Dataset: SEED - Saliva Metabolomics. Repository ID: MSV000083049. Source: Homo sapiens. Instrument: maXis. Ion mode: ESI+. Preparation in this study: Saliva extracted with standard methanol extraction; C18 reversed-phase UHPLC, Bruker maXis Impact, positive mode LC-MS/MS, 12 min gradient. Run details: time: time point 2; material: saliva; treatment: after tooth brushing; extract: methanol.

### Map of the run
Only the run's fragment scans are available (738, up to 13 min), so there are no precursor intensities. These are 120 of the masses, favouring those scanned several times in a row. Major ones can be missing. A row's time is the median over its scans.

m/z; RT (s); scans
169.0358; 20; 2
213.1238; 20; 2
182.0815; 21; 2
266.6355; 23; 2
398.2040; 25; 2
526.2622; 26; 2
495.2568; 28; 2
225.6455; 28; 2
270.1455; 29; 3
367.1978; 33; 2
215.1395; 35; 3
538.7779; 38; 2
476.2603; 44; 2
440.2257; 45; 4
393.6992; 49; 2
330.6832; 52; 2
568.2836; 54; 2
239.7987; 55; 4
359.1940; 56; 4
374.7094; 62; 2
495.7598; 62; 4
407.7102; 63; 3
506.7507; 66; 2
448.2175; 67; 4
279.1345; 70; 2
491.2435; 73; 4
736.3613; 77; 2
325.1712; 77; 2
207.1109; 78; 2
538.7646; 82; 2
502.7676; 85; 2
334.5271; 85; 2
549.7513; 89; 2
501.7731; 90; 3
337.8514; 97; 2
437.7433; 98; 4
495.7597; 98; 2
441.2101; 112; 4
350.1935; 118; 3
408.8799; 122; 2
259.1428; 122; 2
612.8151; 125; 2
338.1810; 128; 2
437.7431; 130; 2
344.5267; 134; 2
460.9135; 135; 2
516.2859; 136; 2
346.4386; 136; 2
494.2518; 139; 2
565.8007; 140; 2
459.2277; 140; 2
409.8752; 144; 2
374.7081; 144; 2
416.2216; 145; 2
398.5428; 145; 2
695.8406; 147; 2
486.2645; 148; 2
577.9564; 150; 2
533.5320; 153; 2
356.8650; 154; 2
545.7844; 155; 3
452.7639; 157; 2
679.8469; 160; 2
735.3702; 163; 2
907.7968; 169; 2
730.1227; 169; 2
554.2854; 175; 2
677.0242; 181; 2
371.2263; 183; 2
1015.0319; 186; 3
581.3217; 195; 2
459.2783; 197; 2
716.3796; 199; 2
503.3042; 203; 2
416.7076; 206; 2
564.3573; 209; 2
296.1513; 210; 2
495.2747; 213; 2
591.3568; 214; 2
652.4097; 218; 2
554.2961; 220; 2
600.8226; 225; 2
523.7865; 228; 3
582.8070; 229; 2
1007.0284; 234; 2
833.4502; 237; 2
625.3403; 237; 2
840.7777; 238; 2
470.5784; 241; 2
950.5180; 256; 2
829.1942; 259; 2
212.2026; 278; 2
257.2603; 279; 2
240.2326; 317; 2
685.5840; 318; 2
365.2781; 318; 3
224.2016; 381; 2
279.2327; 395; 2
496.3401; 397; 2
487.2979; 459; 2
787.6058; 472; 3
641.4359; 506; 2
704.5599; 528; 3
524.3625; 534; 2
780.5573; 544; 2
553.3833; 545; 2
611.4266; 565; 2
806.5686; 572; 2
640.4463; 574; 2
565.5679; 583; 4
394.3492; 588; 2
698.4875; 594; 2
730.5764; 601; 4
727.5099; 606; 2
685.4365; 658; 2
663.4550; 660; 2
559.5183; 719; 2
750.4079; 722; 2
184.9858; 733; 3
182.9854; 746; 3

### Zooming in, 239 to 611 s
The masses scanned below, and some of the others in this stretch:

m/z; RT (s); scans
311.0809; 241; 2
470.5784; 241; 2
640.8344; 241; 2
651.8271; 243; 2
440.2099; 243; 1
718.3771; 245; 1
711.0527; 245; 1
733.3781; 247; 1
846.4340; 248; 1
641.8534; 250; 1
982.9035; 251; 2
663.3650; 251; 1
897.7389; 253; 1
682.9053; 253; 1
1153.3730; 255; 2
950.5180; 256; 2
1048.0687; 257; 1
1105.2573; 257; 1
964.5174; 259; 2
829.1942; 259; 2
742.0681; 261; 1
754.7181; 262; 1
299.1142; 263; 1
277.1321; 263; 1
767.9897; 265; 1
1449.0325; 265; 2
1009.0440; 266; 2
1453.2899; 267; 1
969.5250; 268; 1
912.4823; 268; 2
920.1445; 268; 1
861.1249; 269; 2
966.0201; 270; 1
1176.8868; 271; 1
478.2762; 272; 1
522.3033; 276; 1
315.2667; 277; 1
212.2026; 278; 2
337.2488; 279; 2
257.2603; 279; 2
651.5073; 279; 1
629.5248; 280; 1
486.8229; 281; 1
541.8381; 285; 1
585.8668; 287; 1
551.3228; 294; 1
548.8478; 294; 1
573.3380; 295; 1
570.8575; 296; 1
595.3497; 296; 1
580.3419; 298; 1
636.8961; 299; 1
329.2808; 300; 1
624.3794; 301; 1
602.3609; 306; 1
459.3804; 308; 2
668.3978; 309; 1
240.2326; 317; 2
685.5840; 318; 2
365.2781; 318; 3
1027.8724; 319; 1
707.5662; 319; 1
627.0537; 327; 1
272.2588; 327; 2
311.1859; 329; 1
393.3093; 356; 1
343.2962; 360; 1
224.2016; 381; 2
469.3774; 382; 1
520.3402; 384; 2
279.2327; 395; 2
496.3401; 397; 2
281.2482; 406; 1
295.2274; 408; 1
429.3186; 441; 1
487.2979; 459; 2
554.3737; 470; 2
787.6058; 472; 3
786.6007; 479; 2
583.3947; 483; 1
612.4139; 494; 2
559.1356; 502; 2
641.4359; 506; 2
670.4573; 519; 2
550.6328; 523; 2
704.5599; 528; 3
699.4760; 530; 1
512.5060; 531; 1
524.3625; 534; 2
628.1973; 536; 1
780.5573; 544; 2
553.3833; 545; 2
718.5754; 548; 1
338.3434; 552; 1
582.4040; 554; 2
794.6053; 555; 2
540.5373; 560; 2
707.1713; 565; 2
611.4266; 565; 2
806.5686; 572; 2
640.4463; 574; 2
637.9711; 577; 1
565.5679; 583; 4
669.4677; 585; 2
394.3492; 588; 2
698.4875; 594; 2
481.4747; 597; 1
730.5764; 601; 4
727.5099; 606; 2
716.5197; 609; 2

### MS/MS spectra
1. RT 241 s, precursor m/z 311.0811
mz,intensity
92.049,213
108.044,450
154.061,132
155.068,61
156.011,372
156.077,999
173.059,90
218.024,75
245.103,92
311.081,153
[M+H]+ of C12H14N4O4S, probably Sulfadimethoxine, COc1cc(NS(=O)(=O)c2ccc(N)cc2)nc(OC)n1. Class: Benzene and substituted derivatives.
Chance of each structure for C12H14N4O4S [M+H]+:
Sulfadimethoxine, COc1cc(NS(=O)(=O)c2ccc(N)cc2)nc(OC)n1 (0.79)
sulphamoprine, COc1cc(OC)nc(NS(=O)(=O)c2ccc(N)cc2)n1 (0.09)
Sulfadoxine, COc1ncnc(NS(=O)(=O)c2ccc(N)cc2)c1OC (0.05)
none of these (0.07)
Peak formulas, by exact mass:
m/z 92.049 C6H6N+ (*c1ccc(N)cc1)
m/z 108.044 C6H6NO+
m/z 154.061 C6H8N3O2+ (*Nc1cc(OC)nc(OC)n1)
m/z 156.011 C6H6NO2S+ (*S(=O)(=O)c1ccc(N)cc1)
m/z 156.077 C6H10N3O2+ (*Nc1cc(OC)nc(OC)n1)
m/z 218.024 C6H8N3O4S+ (*S(=O)(=O)Nc1cc(OC)nc(OC)n1)
m/z 245.103 C12H13N4O2+
m/z 311.081 C12H15N4O4S+ precursor

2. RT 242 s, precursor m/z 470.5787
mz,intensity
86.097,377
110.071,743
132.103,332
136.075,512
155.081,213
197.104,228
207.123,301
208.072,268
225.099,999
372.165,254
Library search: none. Formula: undetermined. Small ions: 86.097 C5H12N+.

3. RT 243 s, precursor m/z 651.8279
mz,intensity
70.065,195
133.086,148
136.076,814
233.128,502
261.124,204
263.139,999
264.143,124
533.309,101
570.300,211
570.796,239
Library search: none. Formula: undetermined. Small ions: 70.065 C4H8N+.

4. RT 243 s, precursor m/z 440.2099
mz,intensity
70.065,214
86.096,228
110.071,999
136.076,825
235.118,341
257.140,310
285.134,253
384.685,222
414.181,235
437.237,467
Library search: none. Formula: undetermined. Small ions: 86.096 C5H12N+, 70.065 C4H8N+.

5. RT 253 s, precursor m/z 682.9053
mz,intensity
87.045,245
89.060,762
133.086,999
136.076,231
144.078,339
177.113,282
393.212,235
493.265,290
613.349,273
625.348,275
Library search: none. Formula: undetermined. Small ions: 89.060 C4H9O2+, 87.045 C4H7O2+.

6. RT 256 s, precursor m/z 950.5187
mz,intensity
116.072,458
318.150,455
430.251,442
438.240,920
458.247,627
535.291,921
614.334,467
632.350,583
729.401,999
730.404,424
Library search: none. Formula: undetermined. Small ions: 116.072 C5H10NO2+.

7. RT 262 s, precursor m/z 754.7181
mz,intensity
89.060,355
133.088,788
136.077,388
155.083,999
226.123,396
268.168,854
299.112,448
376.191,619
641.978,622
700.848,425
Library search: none. Formula: undetermined. Small ions: 89.060 C4H9O2+.

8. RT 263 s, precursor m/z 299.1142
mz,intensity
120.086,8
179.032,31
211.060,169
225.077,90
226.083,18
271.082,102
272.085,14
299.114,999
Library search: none. Ranked ion formulas (unconfirmed): C14H19O7+ 0.52; C15H15N4O3+ 0.37. If right, neutral C14H18O7, [M+H]+. Under C14H19O7+: fragments: 271.082 C12H15O7+, 225.077 C11H13O5+, 211.060 C10H11O5+, 179.032 C9H7O4+. Precursor loses C2H4 to 271.082.

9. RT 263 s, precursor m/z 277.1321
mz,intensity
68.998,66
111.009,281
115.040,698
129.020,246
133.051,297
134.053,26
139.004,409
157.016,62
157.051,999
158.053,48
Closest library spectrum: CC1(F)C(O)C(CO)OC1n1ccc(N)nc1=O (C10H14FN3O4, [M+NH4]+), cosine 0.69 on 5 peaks; too weak to name it. Formula: undetermined.

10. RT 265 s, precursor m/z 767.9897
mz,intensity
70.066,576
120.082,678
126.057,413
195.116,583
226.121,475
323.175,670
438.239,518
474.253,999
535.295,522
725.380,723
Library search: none. Formula: undetermined. Small ions: 70.066 C4H8N+.

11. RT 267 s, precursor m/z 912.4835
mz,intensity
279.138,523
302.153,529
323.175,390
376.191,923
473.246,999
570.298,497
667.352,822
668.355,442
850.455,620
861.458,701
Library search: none. Formula: undetermined.

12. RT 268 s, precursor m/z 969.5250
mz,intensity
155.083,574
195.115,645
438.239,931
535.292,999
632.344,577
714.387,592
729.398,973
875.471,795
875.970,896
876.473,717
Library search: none. Formula: undetermined.

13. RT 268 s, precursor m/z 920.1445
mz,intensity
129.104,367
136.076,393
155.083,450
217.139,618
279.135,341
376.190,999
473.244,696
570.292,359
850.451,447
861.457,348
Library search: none. Formula: undetermined.

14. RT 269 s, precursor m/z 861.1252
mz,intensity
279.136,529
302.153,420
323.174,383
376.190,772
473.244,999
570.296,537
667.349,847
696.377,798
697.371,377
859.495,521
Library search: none. Formula: undetermined.

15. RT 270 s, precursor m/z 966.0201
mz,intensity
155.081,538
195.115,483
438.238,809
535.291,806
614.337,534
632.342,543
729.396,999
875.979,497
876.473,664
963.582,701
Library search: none. Formula: undetermined.

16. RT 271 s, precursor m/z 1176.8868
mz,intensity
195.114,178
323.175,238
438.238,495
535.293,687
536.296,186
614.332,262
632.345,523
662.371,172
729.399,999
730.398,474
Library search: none. Formula: undetermined.

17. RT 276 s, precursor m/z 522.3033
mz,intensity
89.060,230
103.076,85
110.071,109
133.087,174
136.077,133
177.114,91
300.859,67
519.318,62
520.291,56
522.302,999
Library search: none. Formula: undetermined. Small ions: 89.060 C4H9O2+.

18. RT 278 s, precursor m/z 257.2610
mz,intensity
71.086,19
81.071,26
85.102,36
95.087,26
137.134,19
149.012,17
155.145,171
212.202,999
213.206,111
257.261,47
[M+H]+ of C15H32N2O, probably N-[3-(dimethylamino)propyl]decanamide, CCCCCCCCCC(=O)NCCCN(C)C. Class: Fatty Acyls.
Chance of each structure for C15H32N2O [M+H]+:
N-[3-(dimethylamino)propyl]decanamide, CCCCCCCCCC(=O)NCCCN(C)C (0.79)
none of these (0.21)
Peak formulas, by exact mass:
m/z 212.202 C13H26NO+
m/z 257.261 C15H33N2O+ precursor

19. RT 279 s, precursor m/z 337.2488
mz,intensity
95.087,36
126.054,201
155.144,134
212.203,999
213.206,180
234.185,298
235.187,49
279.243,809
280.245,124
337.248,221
[M+Na]+ of C17H34N2O3, probably 2-[3-(decanoylamino)propyl-dimethylazaniumyl]acetate, CCCCCCCCCC(=O)NCCC[N+](C)(C)CC(=O)[O-].
Chance of each structure for C17H34N2O3 [M+Na]+:
2-[3-(decanoylamino)propyl-dimethylazaniumyl]acetate, CCCCCCCCCC(=O)NCCC[N+](C)(C)CC(=O)[O-] (0.71)
none of these (0.29)
Peak formulas, by exact mass:
m/z 155.144 C10H19O+ (*C(=O)CCCCCCCCC)
m/z 212.203 C13H26NO+ (*CCCNC(=O)CCCCCCCCC)
m/z 337.248 C17H34N2NaO3+ precursor

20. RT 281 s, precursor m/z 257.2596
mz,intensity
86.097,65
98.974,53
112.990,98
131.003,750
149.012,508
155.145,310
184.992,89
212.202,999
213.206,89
Composition C15H33N2O+; not identified further. This scan alone may not settle the call. Some main peaks are unassigned, so the spectrum may be mixed.

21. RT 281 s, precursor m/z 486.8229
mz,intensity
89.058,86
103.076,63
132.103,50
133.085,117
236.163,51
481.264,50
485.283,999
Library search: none. Formula: undetermined. Small ions: 132.103 C6H14NO2+, 89.058 C4H9O2+.

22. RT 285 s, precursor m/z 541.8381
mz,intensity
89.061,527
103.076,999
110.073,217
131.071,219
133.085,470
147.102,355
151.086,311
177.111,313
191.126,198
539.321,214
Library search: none. Formula: undetermined. Small ions: 89.061 C4H9O2+.

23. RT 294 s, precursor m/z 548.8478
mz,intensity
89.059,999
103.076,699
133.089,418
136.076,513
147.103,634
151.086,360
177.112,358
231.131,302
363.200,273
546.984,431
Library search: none. Formula: undetermined. Small ions: 89.059 C4H9O2+.

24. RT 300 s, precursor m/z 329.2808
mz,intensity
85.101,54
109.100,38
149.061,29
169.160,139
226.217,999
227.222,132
Composition C18H37N2O3+; not identified further.
Peak formulas, by exact mass:
m/z 85.101 C6H13+
m/z 226.217 C14H28NO+

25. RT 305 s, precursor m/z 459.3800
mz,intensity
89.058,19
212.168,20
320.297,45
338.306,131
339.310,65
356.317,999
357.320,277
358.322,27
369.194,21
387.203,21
Tentatively CCCCCCCCC(O)C(O)CCCCCCCC(=O)NCCC[N+](C)(C)CC(=O)[O-] or a related isomer (C25H50N2O5, [M+H]+). Class: Carboxylic acids and derivatives.
Peak formulas, by exact mass:
m/z 338.306 C21H40NO2+
m/z 356.317 C21H42NO3+

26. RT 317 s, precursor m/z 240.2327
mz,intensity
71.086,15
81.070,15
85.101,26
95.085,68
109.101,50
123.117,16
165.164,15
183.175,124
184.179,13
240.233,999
Best ion formula, uncertain: C15H30NO+.
Peak formulas, by exact mass:
m/z 71.086 C5H11+
m/z 81.070 C6H9+
m/z 85.101 C6H13+
m/z 95.085 C7H11+
m/z 109.101 C8H13+
m/z 123.117 C9H15+
m/z 165.164 C12H21+
m/z 183.175 C12H23O+
m/z 240.233 C15H30NO+ precursor

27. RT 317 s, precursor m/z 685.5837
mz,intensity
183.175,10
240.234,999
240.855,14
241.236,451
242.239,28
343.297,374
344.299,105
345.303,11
Composition C38H77N4O6+; not identified further.
Peak formulas, by exact mass:
m/z 240.234 C15H30NO+

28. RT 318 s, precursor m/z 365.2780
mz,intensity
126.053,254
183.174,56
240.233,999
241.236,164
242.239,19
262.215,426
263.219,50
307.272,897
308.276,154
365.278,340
[M+Na]+ of C19H38N2O3: Lauramidopropyl betaine, CCCCCCCCCCCC(=O)NCCC[N+](C)(C)CC(=O)[O-], or an isomer much like it. Class: Carboxylic acids and derivatives.
Peak formulas, by exact mass:
m/z 126.053 C4H9NNaO2+
m/z 183.174 C12H23O+
m/z 240.233 C15H30NO+
m/z 365.278 C19H38N2NaO3+ precursor

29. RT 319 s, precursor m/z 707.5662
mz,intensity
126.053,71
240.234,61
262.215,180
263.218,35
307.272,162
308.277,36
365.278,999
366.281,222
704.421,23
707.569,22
Comes out with scan 28, and together they fit one molecule, C19H38N2O3, as [M+Na]+ there and [2M+Na]+ here. The ion is then C38H76N4NaO6+.
Peak formulas, by exact mass:
m/z 240.234 C15H30NO+
m/z 707.569 C38H76N4NaO6+ precursor

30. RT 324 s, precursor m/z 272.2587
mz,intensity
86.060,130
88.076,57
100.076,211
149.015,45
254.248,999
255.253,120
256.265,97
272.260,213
C16H34NO2+; most likely C16H33NO2 as [M+H]+. No structure assigned.
Chance of each structure for C16H33NO2 [M+H]+:
CCCCCCCCCCCCN1CCOC(O)C1 (in silico) (0.11)
none of these (0.89)
Peak formulas, by exact mass:
m/z 86.060 C4H8NO+
m/z 88.076 C4H10NO+
m/z 100.076 C5H10NO+
m/z 254.248 C16H32NO+
m/z 272.260 C16H34NO2+ precursor

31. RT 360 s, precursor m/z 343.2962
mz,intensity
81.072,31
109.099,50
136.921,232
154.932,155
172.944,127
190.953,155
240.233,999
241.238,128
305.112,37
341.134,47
Composition C19H39N2O3+; not identified further. Class: Carboxylic acids and derivatives.
Peak formulas, by exact mass:
m/z 240.233 C15H30NO+

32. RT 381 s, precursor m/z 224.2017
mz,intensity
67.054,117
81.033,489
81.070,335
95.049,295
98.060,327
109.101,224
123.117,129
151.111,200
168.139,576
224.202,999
Probably FA 10:2 amide of isobutylamine, C14H25NO, as [M+H]+.
Peak formulas, by exact mass:
m/z 67.054 C5H7+
m/z 81.033 C5H5O+
m/z 81.070 C6H9+
m/z 95.049 C6H7O+
m/z 98.060 C5H8NO+
m/z 109.101 C8H13+
m/z 123.117 C9H15+
m/z 151.111 C10H15O+
m/z 168.139 C10H18NO+
m/z 224.202 C14H26NO+ precursor

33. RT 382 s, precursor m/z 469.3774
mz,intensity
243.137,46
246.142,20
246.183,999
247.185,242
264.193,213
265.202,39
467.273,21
Elutes with scan 32, and together they fit one molecule, C14H25NO, as [M+H]+ there and [2M+Na]+ here. That would make the ion C28H50N2NaO2+.

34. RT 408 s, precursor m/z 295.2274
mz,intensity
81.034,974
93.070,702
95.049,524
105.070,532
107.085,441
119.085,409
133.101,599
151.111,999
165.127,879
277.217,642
Probably FA 18:3;O, C18H30O3, as [M+H]+.
Peak formulas, by exact mass:
m/z 81.034 C5H5O+
m/z 93.070 C7H9+
m/z 95.049 C6H7O+
m/z 105.070 C8H9+
m/z 107.085 C8H11+
m/z 119.085 C9H11+
m/z 133.101 C10H13+
m/z 151.111 C10H15O+
m/z 165.127 C11H17O+
m/z 277.217 C18H29O2+

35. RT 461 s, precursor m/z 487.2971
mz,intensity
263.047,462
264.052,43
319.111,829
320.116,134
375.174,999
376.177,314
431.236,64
[M+H]+ of C29H43O4P; best candidate, uncertain: CC(C)(C)c1cc2c(c(C(C)(C)C)c1)OP(=O)(O)Oc1c(cc(C(C)(C)C)cc1C(C)(C)C)C2. Class: Organic phosphoric acids and derivatives.
Chance of each structure for C29H43O4P [M+H]+:
CC(C)(C)c1cc2c(c(C(C)(C)C)c1)OP(=O)(O)Oc1c(cc(C(C)(C)C)cc1C(C)(C)C)C2 (0.53)
CC(C)(C)c1ccc2c(C(C)(C)C)c1Cc1c(C(C)(C)C)ccc(c1C(C)(C)C)OP(=O)(O)O2 (0.04)
COP1(=O)Oc2c(cc(C(C)(C)C)cc2C(C)(C)C)-c2cc(C(C)(C)C)cc(C(C)(C)C)c2O1 (0.04)
CC(C)(C)c1cc2c(c(C(C)(C)C)c1)Cc1c(cc(C(C)(C)C)cc1C(C)(C)C)OP(=O)(O)O2 (0.04)
none of these (0.35)
Peak formulas, by exact mass:
m/z 319.111 C17H20O4P+
m/z 375.174 C21H28O4P+
m/z 431.236 C25H36O4P+

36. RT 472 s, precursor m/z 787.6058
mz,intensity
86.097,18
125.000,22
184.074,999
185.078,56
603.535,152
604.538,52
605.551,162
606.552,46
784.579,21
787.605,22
Composition C44H85NO8P+; not identified further. Class: Glycerophospholipids. The selected precursor is its M+1 isotope peak.

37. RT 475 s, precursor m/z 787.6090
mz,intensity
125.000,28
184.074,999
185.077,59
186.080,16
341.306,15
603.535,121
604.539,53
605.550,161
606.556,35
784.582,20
Composition C44H85NO8P+; not identified further. Class: Glycerophospholipids. The selected precursor is its M+1 isotope peak.

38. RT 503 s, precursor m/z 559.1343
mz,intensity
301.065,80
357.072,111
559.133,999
Reads as siloxane background ion. This scan alone may not settle the call.

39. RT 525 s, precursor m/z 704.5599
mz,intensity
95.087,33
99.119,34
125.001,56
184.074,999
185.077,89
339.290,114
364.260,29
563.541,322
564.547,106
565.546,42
Best ion formula, uncertain: C39H79NO7P+. Class: Glycerophospholipids.
Peak formulas, by exact mass:
m/z 125.001 C2H6O4P+
m/z 339.290 C21H39O3+
m/z 563.541 C37H71O3+

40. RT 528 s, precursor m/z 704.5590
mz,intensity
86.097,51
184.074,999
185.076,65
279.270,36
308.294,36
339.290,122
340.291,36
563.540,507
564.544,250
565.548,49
Best ion formula, uncertain: C39H79NO7P+. Class: Glycerophospholipids.
Peak formulas, by exact mass:
m/z 86.097 C5H12N+
m/z 339.290 C21H39O3+
m/z 563.540 C37H71O3+

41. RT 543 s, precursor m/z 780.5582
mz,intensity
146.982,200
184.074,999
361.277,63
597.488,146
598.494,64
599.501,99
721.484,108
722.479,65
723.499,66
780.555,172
Best ion formula, uncertain: C42H80NNaO8P+. Class: Glycerophospholipids.
Peak formulas, by exact mass:
m/z 146.982 C2H5NaO4P+
m/z 721.484 C39H71NaO8P+
m/z 722.479 C38H70NNaO8P+
m/z 723.499 C39H73NaO8P+
m/z 780.555 C42H80NNaO8P+ precursor

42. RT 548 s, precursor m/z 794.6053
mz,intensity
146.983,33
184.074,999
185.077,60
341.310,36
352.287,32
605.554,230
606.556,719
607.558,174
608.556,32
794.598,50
C46H85NO7P+; most likely C46H84NO7P as [M+H]+. No structure assigned. Class: Glycerophospholipids.
Peak formulas, by exact mass:
m/z 605.554 C39H73O4+
m/z 794.598 C46H85NO7P+ precursor

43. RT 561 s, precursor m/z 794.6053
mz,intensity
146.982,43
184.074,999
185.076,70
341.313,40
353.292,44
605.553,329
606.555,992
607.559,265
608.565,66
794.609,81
Best ion formula, uncertain: C46H85NO7P+. This spectrum alone may not be enough to confirm it.
Peak formulas, by exact mass:
m/z 605.553 C39H73O4+
m/z 794.609 C46H85NO7P+ precursor

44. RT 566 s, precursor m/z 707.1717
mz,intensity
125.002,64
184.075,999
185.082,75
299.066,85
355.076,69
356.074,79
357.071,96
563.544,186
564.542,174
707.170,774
Reads as siloxane background ion. This scan alone may not settle the call.

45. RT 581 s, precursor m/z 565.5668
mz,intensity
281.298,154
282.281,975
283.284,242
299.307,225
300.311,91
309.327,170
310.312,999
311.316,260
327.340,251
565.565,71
Likely N-[2-(hexadecanoylamino)ethyl]octadecanamide, CCCCCCCCCCCCCCCCCC(=O)NCCNC(=O)CCCCCCCCCCCCCCC or a close isomer (C36H72N2O2, [M+H]+). Class: Fatty Acyls.
Peak formulas, by exact mass:
m/z 281.298 C18H37N2+
m/z 282.281 C18H36NO+
m/z 299.307 C18H39N2O+
m/z 309.327 C20H41N2+
m/z 310.312 C20H40NO+
m/z 327.340 C20H43N2O+
m/z 565.565 C36H73N2O2+ precursor

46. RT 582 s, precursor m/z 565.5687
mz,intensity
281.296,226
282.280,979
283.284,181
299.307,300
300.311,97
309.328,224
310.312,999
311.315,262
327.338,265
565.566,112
Likely N-[2-(hexadecanoylamino)ethyl]octadecanamide, CCCCCCCCCCCCCCCCCC(=O)NCCNC(=O)CCCCCCCCCCCCCCC or a close isomer (C36H72N2O2, [M+H]+). Class: Fatty Acyls.
Peak formulas, by exact mass:
m/z 281.296 C18H37N2+
m/z 282.280 C18H36NO+
m/z 299.307 C18H39N2O+
m/z 309.328 C20H41N2+
m/z 310.312 C20H40NO+
m/z 327.338 C20H43N2O+
m/z 565.566 C36H73N2O2+ precursor

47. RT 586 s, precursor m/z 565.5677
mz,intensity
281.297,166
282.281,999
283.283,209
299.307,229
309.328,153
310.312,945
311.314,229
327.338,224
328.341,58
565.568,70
Likely N-[2-(hexadecanoylamino)ethyl]octadecanamide, CCCCCCCCCCCCCCCCCC(=O)NCCNC(=O)CCCCCCCCCCCCCCC or a close isomer (C36H72N2O2, [M+H]+). Class: Fatty Acyls.
Peak formulas, by exact mass:
m/z 281.297 C18H37N2+
m/z 282.281 C18H36NO+
m/z 299.307 C18H39N2O+
m/z 309.328 C20H41N2+
m/z 310.312 C20H40NO+
m/z 327.338 C20H43N2O+
m/z 565.568 C36H73N2O2+ precursor

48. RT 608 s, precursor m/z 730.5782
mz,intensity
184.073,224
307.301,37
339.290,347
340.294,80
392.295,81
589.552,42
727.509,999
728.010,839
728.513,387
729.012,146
Composition C41H81NO7P+; not identified further. Some main peaks are unassigned, so the spectrum may be mixed.

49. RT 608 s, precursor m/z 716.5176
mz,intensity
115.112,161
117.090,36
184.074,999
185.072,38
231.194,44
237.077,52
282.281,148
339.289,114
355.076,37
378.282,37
Best ion formula, uncertain: C39H75NO8P+.
Peak formulas, by exact mass:
m/z 115.112 C7H15O+
m/z 231.194 C13H27O3+
m/z 237.077 C12H13O5+
m/z 282.281 C18H36NO+
m/z 339.289 C21H39O3+

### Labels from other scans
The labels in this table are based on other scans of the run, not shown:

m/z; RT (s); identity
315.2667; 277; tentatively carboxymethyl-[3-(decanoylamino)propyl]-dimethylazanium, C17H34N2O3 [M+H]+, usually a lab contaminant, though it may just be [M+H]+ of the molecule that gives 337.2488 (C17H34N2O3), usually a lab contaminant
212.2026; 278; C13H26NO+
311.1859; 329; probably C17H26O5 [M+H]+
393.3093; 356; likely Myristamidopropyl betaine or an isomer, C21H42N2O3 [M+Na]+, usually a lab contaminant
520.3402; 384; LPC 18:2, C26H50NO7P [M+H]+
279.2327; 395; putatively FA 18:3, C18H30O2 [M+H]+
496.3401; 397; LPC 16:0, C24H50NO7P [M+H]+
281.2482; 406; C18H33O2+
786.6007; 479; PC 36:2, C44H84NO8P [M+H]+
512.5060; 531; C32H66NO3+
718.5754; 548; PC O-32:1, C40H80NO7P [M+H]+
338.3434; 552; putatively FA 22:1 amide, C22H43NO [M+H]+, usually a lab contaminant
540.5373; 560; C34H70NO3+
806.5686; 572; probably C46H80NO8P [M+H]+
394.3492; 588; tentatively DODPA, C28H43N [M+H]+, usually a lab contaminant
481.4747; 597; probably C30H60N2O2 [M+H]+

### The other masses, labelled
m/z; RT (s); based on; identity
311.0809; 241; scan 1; likely Sulfadimethoxine, C12H14N4O4S [M+H]+, often an added standard
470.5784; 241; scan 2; not assigned
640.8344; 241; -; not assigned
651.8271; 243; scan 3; not assigned
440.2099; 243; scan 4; not assigned
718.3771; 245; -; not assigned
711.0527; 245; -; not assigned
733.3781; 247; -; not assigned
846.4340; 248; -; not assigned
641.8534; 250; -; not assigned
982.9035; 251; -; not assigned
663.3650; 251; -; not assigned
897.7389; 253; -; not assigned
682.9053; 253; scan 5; not assigned
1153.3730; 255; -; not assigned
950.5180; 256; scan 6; not assigned
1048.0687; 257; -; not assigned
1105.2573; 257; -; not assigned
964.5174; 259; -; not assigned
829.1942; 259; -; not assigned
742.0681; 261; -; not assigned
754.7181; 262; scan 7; not assigned
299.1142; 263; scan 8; not assigned
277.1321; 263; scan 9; not assigned
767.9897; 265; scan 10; not assigned
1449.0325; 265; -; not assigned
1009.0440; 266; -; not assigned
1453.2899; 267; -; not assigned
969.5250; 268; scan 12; not assigned
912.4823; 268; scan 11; not assigned
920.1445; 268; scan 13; not assigned
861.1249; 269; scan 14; not assigned
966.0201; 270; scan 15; not assigned
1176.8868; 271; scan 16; not assigned
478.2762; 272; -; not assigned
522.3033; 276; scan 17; not assigned
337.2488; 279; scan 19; likely 2-[3-(decanoylamino)propyl-dimethylazaniumyl]acetate, C17H34N2O3 [M+Na]+, usually a lab contaminant
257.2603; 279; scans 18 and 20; likely N-[3-(dimethylamino)propyl]decanamide, C15H32N2O [M+H]+, usually a lab contaminant
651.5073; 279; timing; probably [2M+Na]+ of the molecule that gives 337.2488 (C17H34N2O3), usually a lab contaminant
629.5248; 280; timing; probably [2M+H]+ of the molecule that gives 337.2488 (C17H34N2O3), usually a lab contaminant
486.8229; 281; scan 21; not assigned
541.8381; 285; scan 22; not assigned
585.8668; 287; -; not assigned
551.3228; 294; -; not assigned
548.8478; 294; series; probably an ethoxylated polymer, one of a series with steps of C2H4O
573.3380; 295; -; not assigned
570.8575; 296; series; probably an ethoxylated polymer, one of a series with steps of C2H4O
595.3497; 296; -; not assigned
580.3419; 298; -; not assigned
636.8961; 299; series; probably an ethoxylated polymer, one of a series with steps of C2H4O
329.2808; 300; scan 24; C18H37N2O3+
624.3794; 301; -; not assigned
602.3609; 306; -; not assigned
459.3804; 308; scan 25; tentatively CCCCCCCCC(O)C(O)CCCCCCCC(=O)NCCC[N+](C)(C)CC(=O)[O-] or an isomer, C25H50N2O5 [M+H]+
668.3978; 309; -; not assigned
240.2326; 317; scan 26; tentatively C15H30NO+
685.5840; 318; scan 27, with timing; probably [2M+H]+ of the molecule that gives 365.2781 (Lauramidopropyl betaine or an isomer), usually a lab contaminant
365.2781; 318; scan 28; Lauramidopropyl betaine or an isomer, C19H38N2O3 [M+Na]+, usually a lab contaminant
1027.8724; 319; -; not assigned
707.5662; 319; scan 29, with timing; probably [2M+Na]+ of the molecule that gives 365.2781 (Lauramidopropyl betaine or an isomer), usually a lab contaminant
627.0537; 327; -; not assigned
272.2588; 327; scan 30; probably C16H33NO2 [M+H]+
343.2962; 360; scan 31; C19H39N2O3+
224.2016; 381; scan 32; likely FA 10:2 amide of isobutylamine, C14H25NO [M+H]+
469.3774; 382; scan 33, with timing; probably [2M+Na]+ of the molecule that gives 224.2016 (likely FA 10:2 amide of isobutylamine)
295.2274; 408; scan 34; likely FA 18:3;O, C18H30O3 [M+H]+
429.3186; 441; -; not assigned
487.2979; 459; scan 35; tentatively CC(C)(C)c1cc2c(c(C(C)(C)C)c1)OP(=O)(O)Oc1c(cc(C(C)(C)C)cc1C(C)(C)C)C2, C29H43O4P [M+H]+, usually a lab contaminant
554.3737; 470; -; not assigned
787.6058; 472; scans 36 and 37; perhaps an isotope peak of C44H85NO8P+
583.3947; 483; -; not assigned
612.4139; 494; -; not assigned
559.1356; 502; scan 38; probably a siloxane background ion
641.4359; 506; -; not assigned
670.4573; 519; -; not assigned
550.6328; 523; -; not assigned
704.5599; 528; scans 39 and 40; tentatively C39H79NO7P+
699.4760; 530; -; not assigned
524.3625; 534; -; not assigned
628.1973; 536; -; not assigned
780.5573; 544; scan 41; tentatively C42H80NNaO8P+
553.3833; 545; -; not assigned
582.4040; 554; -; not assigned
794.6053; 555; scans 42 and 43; probably C46H84NO7P [M+H]+
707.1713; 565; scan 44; probably a siloxane background ion
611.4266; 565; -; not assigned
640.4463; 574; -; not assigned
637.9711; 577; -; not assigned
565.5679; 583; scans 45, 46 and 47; likely N-[2-(hexadecanoylamino)ethyl]octadecanamide or an isomer, C36H72N2O2 [M+H]+, usually a lab contaminant
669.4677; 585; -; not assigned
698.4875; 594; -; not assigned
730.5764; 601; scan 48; probably C41H81NO7P+ (the spectrum may be mixed)
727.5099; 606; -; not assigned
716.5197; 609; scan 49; tentatively C39H75NO8P+

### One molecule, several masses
- At 279 s, 3 masses probably come from one molecule, likely 2-[3-(decanoylamino)propyl-dimethylazaniumyl]acetate (C17H34N2O3), usually a lab contaminant: 337.2488 [M+Na]+, 629.5248 [2M+H]+ and 651.5073 [2M+Na]+.
- At 318 s, 3 masses probably come from one molecule, Lauramidopropyl betaine or an isomer (C19H38N2O3), usually a lab contaminant: 365.2781 [M+Na]+, 685.5840 [2M+H]+ and 707.5662 [2M+Na]+.
- At 381 s, 2 masses probably come from one molecule, likely FA 10:2 amide of isobutylamine (C14H25NO): 224.2016 [M+H]+ and 469.3774 [2M+Na]+.